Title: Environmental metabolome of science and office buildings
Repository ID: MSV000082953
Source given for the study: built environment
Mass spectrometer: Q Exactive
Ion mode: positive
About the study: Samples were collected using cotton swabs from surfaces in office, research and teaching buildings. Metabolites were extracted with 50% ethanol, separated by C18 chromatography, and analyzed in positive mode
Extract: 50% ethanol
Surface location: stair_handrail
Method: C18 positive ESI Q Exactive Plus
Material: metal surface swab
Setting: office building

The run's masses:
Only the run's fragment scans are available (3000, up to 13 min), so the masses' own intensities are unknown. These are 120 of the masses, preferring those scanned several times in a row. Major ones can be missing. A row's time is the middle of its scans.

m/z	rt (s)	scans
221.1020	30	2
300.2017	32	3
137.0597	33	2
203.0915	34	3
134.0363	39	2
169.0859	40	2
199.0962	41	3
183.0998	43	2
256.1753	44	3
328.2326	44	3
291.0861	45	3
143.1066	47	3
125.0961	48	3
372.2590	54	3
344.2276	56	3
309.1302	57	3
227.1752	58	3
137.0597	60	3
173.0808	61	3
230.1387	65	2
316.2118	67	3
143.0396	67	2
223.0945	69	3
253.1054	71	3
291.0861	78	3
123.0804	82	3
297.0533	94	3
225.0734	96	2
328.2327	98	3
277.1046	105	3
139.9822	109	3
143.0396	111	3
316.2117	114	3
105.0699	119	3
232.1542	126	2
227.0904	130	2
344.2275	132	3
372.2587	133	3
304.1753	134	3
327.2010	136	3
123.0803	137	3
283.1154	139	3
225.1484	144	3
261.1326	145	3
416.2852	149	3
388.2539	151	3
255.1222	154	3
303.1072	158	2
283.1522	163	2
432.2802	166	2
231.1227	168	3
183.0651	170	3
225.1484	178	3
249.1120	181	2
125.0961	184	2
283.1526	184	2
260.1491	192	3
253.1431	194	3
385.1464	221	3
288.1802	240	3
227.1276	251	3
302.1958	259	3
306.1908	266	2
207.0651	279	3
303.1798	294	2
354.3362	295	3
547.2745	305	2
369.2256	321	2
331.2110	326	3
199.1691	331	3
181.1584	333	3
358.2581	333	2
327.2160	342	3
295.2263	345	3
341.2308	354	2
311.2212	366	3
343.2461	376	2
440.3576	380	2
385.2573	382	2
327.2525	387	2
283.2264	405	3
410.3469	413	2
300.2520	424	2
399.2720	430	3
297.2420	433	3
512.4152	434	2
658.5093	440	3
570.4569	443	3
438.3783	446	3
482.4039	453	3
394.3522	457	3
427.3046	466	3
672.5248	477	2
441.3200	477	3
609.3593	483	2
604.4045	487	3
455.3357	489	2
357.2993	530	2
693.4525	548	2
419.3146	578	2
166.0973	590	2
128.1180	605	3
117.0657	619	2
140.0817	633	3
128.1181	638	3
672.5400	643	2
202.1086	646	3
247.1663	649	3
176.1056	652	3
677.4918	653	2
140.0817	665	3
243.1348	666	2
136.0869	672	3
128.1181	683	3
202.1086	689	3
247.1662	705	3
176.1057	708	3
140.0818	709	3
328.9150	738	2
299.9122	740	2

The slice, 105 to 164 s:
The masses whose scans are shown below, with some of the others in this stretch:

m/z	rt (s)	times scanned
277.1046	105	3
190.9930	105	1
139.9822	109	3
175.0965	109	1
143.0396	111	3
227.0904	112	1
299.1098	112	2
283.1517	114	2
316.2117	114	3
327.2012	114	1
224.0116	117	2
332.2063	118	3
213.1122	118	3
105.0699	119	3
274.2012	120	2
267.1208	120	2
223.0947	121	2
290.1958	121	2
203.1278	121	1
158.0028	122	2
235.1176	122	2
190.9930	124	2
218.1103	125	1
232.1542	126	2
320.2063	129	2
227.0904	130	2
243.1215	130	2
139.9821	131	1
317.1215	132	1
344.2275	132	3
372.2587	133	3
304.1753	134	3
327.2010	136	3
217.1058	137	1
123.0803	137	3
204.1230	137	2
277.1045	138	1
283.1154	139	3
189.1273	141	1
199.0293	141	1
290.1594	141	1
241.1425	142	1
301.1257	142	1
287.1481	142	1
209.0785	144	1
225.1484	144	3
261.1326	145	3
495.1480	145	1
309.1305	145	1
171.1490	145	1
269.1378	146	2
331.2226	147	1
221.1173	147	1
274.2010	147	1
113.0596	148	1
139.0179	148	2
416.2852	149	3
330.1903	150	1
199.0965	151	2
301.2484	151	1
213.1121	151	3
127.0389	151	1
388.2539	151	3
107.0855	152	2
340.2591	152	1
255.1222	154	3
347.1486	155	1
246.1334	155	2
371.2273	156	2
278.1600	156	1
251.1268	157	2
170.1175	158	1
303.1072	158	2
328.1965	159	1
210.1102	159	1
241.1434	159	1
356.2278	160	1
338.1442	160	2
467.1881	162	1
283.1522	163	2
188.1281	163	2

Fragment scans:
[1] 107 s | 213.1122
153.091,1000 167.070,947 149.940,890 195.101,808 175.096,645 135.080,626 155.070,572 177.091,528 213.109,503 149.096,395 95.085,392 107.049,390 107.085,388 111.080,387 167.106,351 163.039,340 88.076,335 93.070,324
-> Neutral losses: H2O to 195.101, 2 H2O to 177.091, C2H6O to 167.070, C2H4O2 to 153.091. Low-mass fragments fit 155.070 C8H11O3+, 149.096 C10H13O+, 135.080 C9H11O+, 111.080 C7H11O+, 107.085 C8H11+, 107.049 C7H7O+, 95.085 C7H11+, 93.070 C7H9+, 88.076 C4H10NO+.

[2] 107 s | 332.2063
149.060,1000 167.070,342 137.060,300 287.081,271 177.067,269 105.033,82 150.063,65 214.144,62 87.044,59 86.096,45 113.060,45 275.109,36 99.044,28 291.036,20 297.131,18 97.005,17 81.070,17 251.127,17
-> Ion C16H30NO6+, likely [M+NH4]+ of C16H26O6; structure open. This scan alone may not settle the call. Confidence 0.72.
Assigned peaks: 87.044: C4H7O2+; 105.033: C7H5O+; 113.060: C6H9O2+; 137.060: C8H9O2+; 149.060: C9H9O2+; 167.070: C9H11O3+; 214.144: C11H20NO3+

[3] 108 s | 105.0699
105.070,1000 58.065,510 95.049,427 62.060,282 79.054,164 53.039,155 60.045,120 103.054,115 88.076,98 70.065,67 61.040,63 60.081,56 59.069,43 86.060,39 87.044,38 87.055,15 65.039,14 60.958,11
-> Low-mass fragments fit 103.054 C8H7+, 79.054 C6H7+, 53.039 C4H5+.

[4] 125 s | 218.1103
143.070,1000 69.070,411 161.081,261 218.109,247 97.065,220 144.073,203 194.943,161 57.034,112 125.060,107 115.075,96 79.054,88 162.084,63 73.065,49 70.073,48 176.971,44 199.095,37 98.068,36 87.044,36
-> Best ion formula, uncertain: C10H17O5+. The selected precursor is its M+1 isotope peak. Confidence 0.63.

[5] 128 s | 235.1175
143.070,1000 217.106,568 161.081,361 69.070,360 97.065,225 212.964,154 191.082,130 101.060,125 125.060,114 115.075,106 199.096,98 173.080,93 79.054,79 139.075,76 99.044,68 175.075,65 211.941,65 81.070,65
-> Composition C10H19O6+; not identified further. Confidence 1.00.
Assigned peaks: 69.070: C5H9+; 79.054: C6H7+; 81.070: C6H9+; 97.065: C6H9O+; 99.044: C5H7O2+; 101.060: C5H9O2+; 115.075: C6H11O2+; 125.060: C7H9O2+; 139.075: C8H11O2+; 143.070: C7H11O3+ loss of C3H8O3; 161.081: C7H13O4+ loss of C3H6O2; 173.080: C8H13O4+ loss of C2H6O2; 199.096: C10H15O4+ loss of 2 H2O; 217.106: C10H17O5+ loss of H2O

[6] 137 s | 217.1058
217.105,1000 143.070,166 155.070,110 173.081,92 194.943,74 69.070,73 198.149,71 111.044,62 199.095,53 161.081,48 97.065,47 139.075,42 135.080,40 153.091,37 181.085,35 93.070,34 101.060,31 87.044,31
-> Tentatively Azimexon, CC(C)(N1CC1C#N)N1CC1C(N)=O (C9H14N4O, [M+Na]+).

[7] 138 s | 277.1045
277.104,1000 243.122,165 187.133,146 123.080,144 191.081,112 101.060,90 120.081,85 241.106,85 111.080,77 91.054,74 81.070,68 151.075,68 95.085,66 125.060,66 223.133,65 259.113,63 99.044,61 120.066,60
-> Low-mass fragments fit 125.060 C7H9O2+, 123.080 C8H11O+, 120.081 C8H10N+, 120.066 C4H10NO3+, 111.080 C7H11O+, 101.060 C5H9O2+, 99.044 C5H7O2+, 95.085 C7H11+, 91.054 C7H7+, 81.070 C6H9+.

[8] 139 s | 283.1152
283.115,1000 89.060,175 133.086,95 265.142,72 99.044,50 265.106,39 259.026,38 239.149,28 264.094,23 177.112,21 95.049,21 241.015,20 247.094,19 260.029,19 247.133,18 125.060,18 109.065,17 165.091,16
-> Composition C12H20NaO6+; not identified further. This ion alone may not settle the call. Confidence 0.94.
Assigned peaks: 89.060: C4H9O2+; 95.049: C6H7O+; 99.044: C5H7O2+; 109.065: C7H9O+; 125.060: C7H9O2+; 133.086: C6H13O3+; 165.091: C10H13O2+; 177.112: C8H17O4+; 283.115: C12H20NaO6+ (precursor)

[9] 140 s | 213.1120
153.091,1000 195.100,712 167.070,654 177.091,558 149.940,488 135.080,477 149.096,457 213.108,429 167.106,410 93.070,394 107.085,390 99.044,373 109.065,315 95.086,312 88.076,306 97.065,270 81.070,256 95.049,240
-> Best ion formula, uncertain: C11H17O4+. Confidence 0.81.
Assigned peaks: 81.070: C6H9+; 93.070: C7H9+; 95.049: C6H7O+; 95.086: C7H11+; 97.065: C6H9O+; 99.044: C5H7O2+; 107.085: C8H11+; 109.065: C7H9O+; 135.080: C9H11O+ loss of C2H6O3; 149.096: C10H13O+ loss of CH2O2 + H2O; 153.091: C9H13O2+ loss of C2H4O2; 167.070: C9H11O3+ loss of C2H6O; 167.106: C10H15O2+ loss of CH2O2; 177.091: C11H13O2+ loss of 2 H2O

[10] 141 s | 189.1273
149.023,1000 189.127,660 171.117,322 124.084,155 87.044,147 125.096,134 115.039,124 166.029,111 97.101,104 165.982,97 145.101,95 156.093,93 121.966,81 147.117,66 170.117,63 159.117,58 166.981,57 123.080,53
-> Best ion formula, uncertain: C13H17O+. Some main peaks are unassigned, so the spectrum may be mixed.

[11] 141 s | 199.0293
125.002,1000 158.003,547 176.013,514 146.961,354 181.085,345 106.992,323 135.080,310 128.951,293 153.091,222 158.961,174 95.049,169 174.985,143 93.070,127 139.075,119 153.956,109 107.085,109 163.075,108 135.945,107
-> Unknown.

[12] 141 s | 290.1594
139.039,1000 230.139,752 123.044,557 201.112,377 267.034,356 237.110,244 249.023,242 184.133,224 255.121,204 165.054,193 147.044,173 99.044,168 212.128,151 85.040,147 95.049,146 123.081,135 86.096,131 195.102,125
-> Ion C13H24NO6+, likely [M+H]+ of C13H23NO6; structure open. Confidence 0.91.
Assigned peaks: 86.096: C5H12N+; 95.049: C6H7O+; 99.044: C5H7O2+; 123.044: C7H7O2+; 123.081: C8H11O+; 139.039: C7H7O3+; 147.044: C9H7O2+; 184.133: C10H18NO2+; 195.102: C11H15O3+; 201.112: C10H17O4+ loss of C3H7NO2; 212.128: C11H18NO3+ loss of C2H6O3; 230.139: C11H20NO4+ loss of C2H4O2

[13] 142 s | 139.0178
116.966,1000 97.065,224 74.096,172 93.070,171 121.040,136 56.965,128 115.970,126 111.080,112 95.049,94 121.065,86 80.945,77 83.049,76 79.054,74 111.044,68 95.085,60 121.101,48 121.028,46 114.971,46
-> Unknown.

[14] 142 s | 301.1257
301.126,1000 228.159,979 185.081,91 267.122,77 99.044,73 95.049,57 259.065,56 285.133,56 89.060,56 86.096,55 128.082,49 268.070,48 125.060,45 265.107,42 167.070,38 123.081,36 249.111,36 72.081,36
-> Composition C12H22NaO7+; not identified further. This ion alone may not settle the call.

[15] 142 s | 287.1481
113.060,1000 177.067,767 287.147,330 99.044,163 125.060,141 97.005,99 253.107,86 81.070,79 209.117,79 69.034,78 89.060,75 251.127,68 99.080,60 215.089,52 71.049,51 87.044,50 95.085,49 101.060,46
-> Tentatively C=C(C)C(=O)OCCOCCOCCOC(=O)C(=C)C (C14H22O6, [M+H]+). This scan alone may not settle the call. Confidence 0.55.
Assigned peaks: 69.034: C4H5O+; 71.049: C4H7O+; 81.070: C6H9+; 87.044: C4H7O2+; 89.060: C4H9O2+; 95.085: C7H11+; 99.044: C5H7O2+; 99.080: C6H11O+; 101.060: C5H9O2+; 113.060: C6H9O2+; 125.060: C7H9O2+; 209.117: C12H17O3+ loss of C2H6O3; 251.127: C14H19O4+ loss of 2 H2O; 253.107: C13H17O5+; 287.147: C14H23O6+ (precursor)
Ranked candidates for C14H22O6 [M+H]+: 0.55 C=C(C)C(=O)OCCOCCOCCOC(=O)C(=C)C; 0.45 none of these

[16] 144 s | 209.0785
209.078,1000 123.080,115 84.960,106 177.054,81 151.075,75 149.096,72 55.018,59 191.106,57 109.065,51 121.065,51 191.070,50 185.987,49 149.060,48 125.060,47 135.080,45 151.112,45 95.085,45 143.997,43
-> Best ion formula, uncertain: C9H14NaO4+. This ion alone may not settle the call.

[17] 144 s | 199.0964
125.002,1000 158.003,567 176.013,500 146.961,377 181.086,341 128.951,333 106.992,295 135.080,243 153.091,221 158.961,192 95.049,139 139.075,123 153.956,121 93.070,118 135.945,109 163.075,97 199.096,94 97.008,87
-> Ion C10H15O4+, likely [M+H]+ of C10H14O4; structure open. Some main peaks are unassigned, so the spectrum may be mixed.

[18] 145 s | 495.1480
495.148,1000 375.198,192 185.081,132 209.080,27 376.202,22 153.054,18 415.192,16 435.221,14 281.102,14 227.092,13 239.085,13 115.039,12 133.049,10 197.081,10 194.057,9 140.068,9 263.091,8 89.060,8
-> Best ion formula, uncertain: C23H27O12+. This ion alone may not settle the call.

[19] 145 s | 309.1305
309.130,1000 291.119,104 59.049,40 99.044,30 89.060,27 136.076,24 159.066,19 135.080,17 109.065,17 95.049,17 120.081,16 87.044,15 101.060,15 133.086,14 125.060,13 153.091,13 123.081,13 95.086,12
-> Neutral losses: H2O to 291.119. Low-mass fragments fit 153.091 C9H13O2+, 136.076 C8H10NO+, 135.080 C9H11O+, 133.086 C6H13O3+, 125.060 C7H9O2+, 123.081 C8H11O+, 120.081 C8H10N+, 109.065 C7H9O+, 101.060 C5H9O2+, 99.044 C5H7O2+, 95.086 C7H11+, 95.049 C6H7O+, 89.060 C4H9O2+, 87.044 C4H7O2+, 59.049 C3H7O+. Formula candidates: C14H22NaO6+ 0.25.

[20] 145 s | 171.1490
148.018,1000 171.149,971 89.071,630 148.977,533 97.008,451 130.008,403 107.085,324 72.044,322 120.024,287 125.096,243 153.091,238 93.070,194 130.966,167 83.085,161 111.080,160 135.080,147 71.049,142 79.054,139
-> Best ion formula, uncertain: C9H19N2O+. This scan alone may not settle the call. Some main peaks are unassigned, so the spectrum may be mixed.

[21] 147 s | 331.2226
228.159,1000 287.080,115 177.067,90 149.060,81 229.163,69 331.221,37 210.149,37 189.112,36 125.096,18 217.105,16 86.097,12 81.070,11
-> Formula candidates: C16H31N2O5+ 0.57. The first would be C16H30N2O5 as [M+H]+. Assuming C16H31N2O5+: fragment formulas: 228.159 C12H22NO3+, 149.060 C9H9O2+.

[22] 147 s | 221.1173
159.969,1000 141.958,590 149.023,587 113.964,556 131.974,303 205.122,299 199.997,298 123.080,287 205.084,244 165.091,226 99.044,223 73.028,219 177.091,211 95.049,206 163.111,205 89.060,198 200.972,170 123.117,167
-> Best ion formula, uncertain: C13H17O3+. This scan alone may not settle the call. Confidence 0.78.
Assigned peaks: 73.028: C3H5O2+; 95.049: C6H7O+; 99.044: C5H7O2+; 123.080: C8H11O+ loss of C5H6O2; 123.117: C9H15+ loss of C4H2O3; 149.023: C8H5O3+ loss of C5H12; 163.111: C11H15O+ loss of C2H2O2; 165.091: C10H13O2+ loss of C3H4O; 177.091: C11H13O2+ loss of C2H4O

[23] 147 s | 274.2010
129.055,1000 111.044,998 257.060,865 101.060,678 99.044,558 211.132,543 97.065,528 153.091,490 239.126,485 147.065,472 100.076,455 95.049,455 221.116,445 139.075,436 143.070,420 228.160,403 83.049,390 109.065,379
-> Best ion formula, uncertain: C14H28NO4+. Confidence 0.78.
Assigned peaks: 83.049: C5H7O+; 95.049: C6H7O+; 97.065: C6H9O+; 99.044: C5H7O2+; 101.060: C5H9O2+; 109.065: C7H9O+; 111.044: C6H7O2+; 129.055: C6H9O3+; 139.075: C8H11O2+; 143.070: C7H11O3+; 147.065: C6H11O4+; 211.132: C12H19O3+; 228.160: C12H22NO3+ loss of C2H6O

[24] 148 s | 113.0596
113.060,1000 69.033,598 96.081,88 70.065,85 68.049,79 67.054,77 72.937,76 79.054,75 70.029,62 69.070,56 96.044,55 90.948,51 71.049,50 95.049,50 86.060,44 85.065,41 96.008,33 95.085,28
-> Neutral losses: CH2O2 to 67.054. Low-mass fragments fit 95.049 C6H7O+, 85.065 C5H9O+, 79.054 C6H7+, 71.049 C4H7O+, 70.029 C3H4NO+, 69.070 C5H9+, 69.033 C4H5O+, 68.049 C4H6N+, 67.054 C5H7+.

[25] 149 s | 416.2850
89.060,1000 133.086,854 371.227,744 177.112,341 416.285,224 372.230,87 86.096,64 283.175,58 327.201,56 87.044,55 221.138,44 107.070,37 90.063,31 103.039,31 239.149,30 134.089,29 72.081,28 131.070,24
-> Ion C18H42NO9+, likely [M+NH4]+ of C18H38O9; structure open. Confidence 0.84.
Assigned peaks: 87.044: C4H7O2+; 89.060: C4H9O2+; 133.086: C6H13O3+; 177.112: C8H17O4+; 221.138: C10H21O5+; 283.175: C12H27O7+; 327.201: C14H31O8+ loss of C4H11NO; 371.227: C16H35O9+ loss of C2H7N; 416.285: C18H42NO9+ (precursor)
Ranked candidates for C18H38O9 [M+NH4]+: 0.41 3,6,9,12,15,18,21,24-octaoxahexacosan-1-ol, CCOCCOCCOCCOCCOCCOCCOCCOCCO; 0.59 none of these

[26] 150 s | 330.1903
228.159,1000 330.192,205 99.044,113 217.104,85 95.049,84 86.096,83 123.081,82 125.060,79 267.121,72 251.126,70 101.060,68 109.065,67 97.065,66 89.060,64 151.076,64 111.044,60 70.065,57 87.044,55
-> Best ion formula, uncertain: C16H28NO6+. Confidence 0.83.
Assigned peaks: 70.065: C4H8N+; 86.096: C5H12N+; 87.044: C4H7O2+; 89.060: C4H9O2+; 95.049: C6H7O+; 97.065: C6H9O+; 99.044: C5H7O2+; 101.060: C5H9O2+; 109.065: C7H9O+; 111.044: C6H7O2+; 123.081: C8H11O+; 125.060: C7H9O2+; 151.076: C9H11O2+; 228.159: C12H22NO3+; 267.121: C14H19O5+; 330.192: C16H28NO6+ (precursor)

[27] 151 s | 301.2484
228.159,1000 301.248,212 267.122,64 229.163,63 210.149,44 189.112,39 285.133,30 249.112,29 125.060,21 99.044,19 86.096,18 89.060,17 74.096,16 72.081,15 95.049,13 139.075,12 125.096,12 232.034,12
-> Formula candidates: C16H33N2O3+ 0.39.

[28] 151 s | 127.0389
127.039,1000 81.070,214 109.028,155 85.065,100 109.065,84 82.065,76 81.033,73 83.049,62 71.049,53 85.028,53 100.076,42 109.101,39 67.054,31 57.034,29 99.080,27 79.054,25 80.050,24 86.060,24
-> Composition C6H7O3+; not identified further.

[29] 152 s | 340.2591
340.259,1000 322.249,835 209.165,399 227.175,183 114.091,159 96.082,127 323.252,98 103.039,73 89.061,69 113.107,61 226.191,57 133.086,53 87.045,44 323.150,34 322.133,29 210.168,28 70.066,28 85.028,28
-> [M+H]+ of C18H33N3O3, probably O=C1CCCCCNC(=O)CCCCCNC(=O)CCCCCN1. Confidence 0.72. Class: Lactams.
Assigned peaks: 103.039: C4H7O3+; 113.107: C6H13N2+; 114.091: C6H12NO+; 209.165: C12H21N2O+; 226.191: C12H24N3O+; 227.175: C12H23N2O2+; 322.249: C18H32N3O2+ loss of H2O; 340.259: C18H34N3O3+ (precursor)
Ranked candidates for C18H33N3O3 [M+H]+: 0.72 O=C1CCCCCNC(=O)CCCCCNC(=O)CCCCCN1; 0.28 none of these

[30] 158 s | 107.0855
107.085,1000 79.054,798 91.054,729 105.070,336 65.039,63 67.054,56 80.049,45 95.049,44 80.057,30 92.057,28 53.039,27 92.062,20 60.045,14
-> Composition C8H11+; not identified further. May be an in-source fragment. Confidence 1.00.
Assigned peaks: 65.039: C5H5+ loss of C3H6; 67.054: C5H7+ loss of C3H4; 79.054: C6H7+ loss of C2H4; 91.054: C7H7+ loss of CH4; 107.085: C8H11+ (precursor)

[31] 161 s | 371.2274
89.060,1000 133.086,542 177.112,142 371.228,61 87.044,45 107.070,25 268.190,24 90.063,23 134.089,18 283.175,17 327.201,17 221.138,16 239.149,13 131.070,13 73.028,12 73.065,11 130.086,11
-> Best structure, with high confidence: Octaethylene glycol, OCCOCCOCCOCCOCCOCCOCCOCCO (C16H34O9, [M+H]+). Confidence 0.92.
Assigned peaks: 87.044: C4H7O2+; 89.060: C4H9O2+ from *CCOCCO; 133.086: C6H13O3+ from *CCOCCOCCO; 177.112: C8H17O4+ from *CCOCCOCCOCCO; 371.228: C16H35O9+ (precursor)
Ranked candidates for C16H34O9 [M+H]+: 0.92 Octaethylene glycol, OCCOCCOCCOCCOCCOCCOCCOCCO; 0.08 none of these

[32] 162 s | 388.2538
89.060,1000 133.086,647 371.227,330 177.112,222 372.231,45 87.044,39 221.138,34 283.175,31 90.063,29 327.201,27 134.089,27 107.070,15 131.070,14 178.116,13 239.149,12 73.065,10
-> Comes out with scan 31, and together they fit one molecule, C16H34O9, as [M+H]+ there and [M+NH4]+ here. Best structure, with high confidence: Octaethylene glycol, OCCOCCOCCOCCOCCOCCOCCOCCO (C16H34O9, [M+NH4]+). Confidence 0.91.
Assigned peaks: 89.060: C4H9O2+ from *CCOCCO; 133.086: C6H13O3+ from *CCOCCOCCO; 177.112: C8H17O4+ from *CCOCCOCCOCCO; 371.227: C16H35O9+ loss of NH3
Ranked candidates for C16H34O9 [M+NH4]+: 0.91 Octaethylene glycol, OCCOCCOCCOCCOCCOCCOCCOCCO; 0.09 none of these

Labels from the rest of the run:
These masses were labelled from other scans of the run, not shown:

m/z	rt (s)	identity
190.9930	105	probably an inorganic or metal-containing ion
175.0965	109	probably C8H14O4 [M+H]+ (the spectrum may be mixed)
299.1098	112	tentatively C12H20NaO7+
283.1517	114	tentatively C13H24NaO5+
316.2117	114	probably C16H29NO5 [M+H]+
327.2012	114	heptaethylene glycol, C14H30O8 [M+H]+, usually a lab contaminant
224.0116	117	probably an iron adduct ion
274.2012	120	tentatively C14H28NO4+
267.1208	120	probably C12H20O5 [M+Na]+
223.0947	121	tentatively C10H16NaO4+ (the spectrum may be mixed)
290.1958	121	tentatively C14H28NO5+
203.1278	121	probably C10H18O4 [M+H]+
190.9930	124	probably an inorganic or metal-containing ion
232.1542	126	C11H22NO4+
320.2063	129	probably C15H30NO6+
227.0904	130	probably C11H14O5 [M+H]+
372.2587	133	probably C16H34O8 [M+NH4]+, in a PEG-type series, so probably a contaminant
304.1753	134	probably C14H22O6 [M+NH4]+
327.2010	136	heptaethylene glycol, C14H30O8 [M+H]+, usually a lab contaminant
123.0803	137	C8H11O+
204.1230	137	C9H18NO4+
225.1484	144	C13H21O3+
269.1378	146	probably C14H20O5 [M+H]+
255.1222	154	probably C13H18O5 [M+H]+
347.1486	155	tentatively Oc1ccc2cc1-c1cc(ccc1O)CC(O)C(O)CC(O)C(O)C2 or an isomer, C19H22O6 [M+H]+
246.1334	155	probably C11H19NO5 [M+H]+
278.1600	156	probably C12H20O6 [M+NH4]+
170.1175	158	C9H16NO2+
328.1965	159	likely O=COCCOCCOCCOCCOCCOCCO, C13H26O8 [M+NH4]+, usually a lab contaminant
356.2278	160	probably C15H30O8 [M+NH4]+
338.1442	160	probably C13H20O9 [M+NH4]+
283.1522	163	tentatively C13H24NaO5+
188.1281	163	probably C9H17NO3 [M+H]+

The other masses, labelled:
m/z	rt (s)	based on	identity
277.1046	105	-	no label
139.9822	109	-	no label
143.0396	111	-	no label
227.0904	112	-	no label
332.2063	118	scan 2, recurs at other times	probably C16H26O6 [M+NH4]+ (perhaps background, or a peak's tail)
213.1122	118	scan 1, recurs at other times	no label (perhaps background, or a peak's tail)
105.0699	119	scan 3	no label
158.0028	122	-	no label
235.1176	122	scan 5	C10H19O6+
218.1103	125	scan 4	perhaps an isotope peak of C10H17O5+
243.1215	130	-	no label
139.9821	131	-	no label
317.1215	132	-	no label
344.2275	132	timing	probably [M+NH4]+ of the molecule that gives 327.2010 (heptaethylene glycol), usually a lab contaminant
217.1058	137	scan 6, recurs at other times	tentatively Azimexon, C9H14N4O [M+Na]+ (perhaps background, or a peak's tail)
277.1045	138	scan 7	no label
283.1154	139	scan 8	probably C12H20NaO6+
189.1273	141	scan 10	tentatively C13H17O+ (the spectrum may be mixed)
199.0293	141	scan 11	no label
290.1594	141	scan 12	probably C13H23NO6 [M+H]+
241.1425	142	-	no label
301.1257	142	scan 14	probably C12H22NaO7+
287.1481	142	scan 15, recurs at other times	tentatively C=C(C)C(=O)OCCOCCOCCOC(=O)C(=C)C, C14H22O6 [M+H]+, usually a lab contaminant (perhaps background, or a peak's tail)
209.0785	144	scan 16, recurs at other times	tentatively C9H14NaO4+ (perhaps background, or a peak's tail)
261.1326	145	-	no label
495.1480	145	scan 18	tentatively C23H27O12+
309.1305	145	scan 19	no label
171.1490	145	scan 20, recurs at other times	tentatively C9H19N2O+ (the spectrum may be mixed) (perhaps background, or a peak's tail)
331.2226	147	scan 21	no label
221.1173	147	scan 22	tentatively C13H17O3+
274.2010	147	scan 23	tentatively C14H28NO4+
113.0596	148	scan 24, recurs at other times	no label (perhaps background, or a peak's tail)
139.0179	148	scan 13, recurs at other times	no label (perhaps background, or a peak's tail)
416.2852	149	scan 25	probably C18H38O9 [M+NH4]+, in a PEG-type series, so probably a contaminant
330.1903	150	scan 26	tentatively C16H28NO6+
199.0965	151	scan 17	probably C10H14O4 [M+H]+ (the spectrum may be mixed)
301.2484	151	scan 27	no label
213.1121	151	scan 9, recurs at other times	tentatively C11H17O4+ (perhaps background, or a peak's tail)
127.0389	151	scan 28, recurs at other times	probably C6H7O3+ (perhaps background, or a peak's tail)
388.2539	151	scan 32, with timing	probably [M+NH4]+ of the molecule that gives 371.2273 (Octaethylene glycol), usually a lab contaminant
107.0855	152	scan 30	C8H11+
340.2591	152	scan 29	likely O=C1CCCCCNC(=O)CCCCCNC(=O)CCCCCN1, C18H33N3O3 [M+H]+, usually a lab contaminant
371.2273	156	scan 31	Octaethylene glycol, C16H34O9 [M+H]+, usually a lab contaminant
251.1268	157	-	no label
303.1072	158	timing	probably [M+H-H2O]+ of the molecule that gives 338.1442 (C13H20O9)
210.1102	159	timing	probably [M+Na]+ of the molecule that gives 188.1281 (C9H17NO3)
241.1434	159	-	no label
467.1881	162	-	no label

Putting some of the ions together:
- At 136 s, 2 masses probably come from one molecule, heptaethylene glycol (C14H30O8), usually a lab contaminant: 327.2010 [M+H]+ and 344.2275 [M+NH4]+.
- At 156 s, 2 masses probably come from one molecule, Octaethylene glycol (C16H34O9), usually a lab contaminant: 371.2273 [M+H]+ and 388.2539 [M+NH4]+.
- At 160 s, 2 masses probably come from one molecule, C13H20O9: 338.1442 [M+NH4]+ and 303.1072 [M+H-H2O]+.
- At 163 s, 2 masses probably come from one molecule, C9H17NO3: 188.1281 [M+H]+ and 210.1102 [M+Na]+.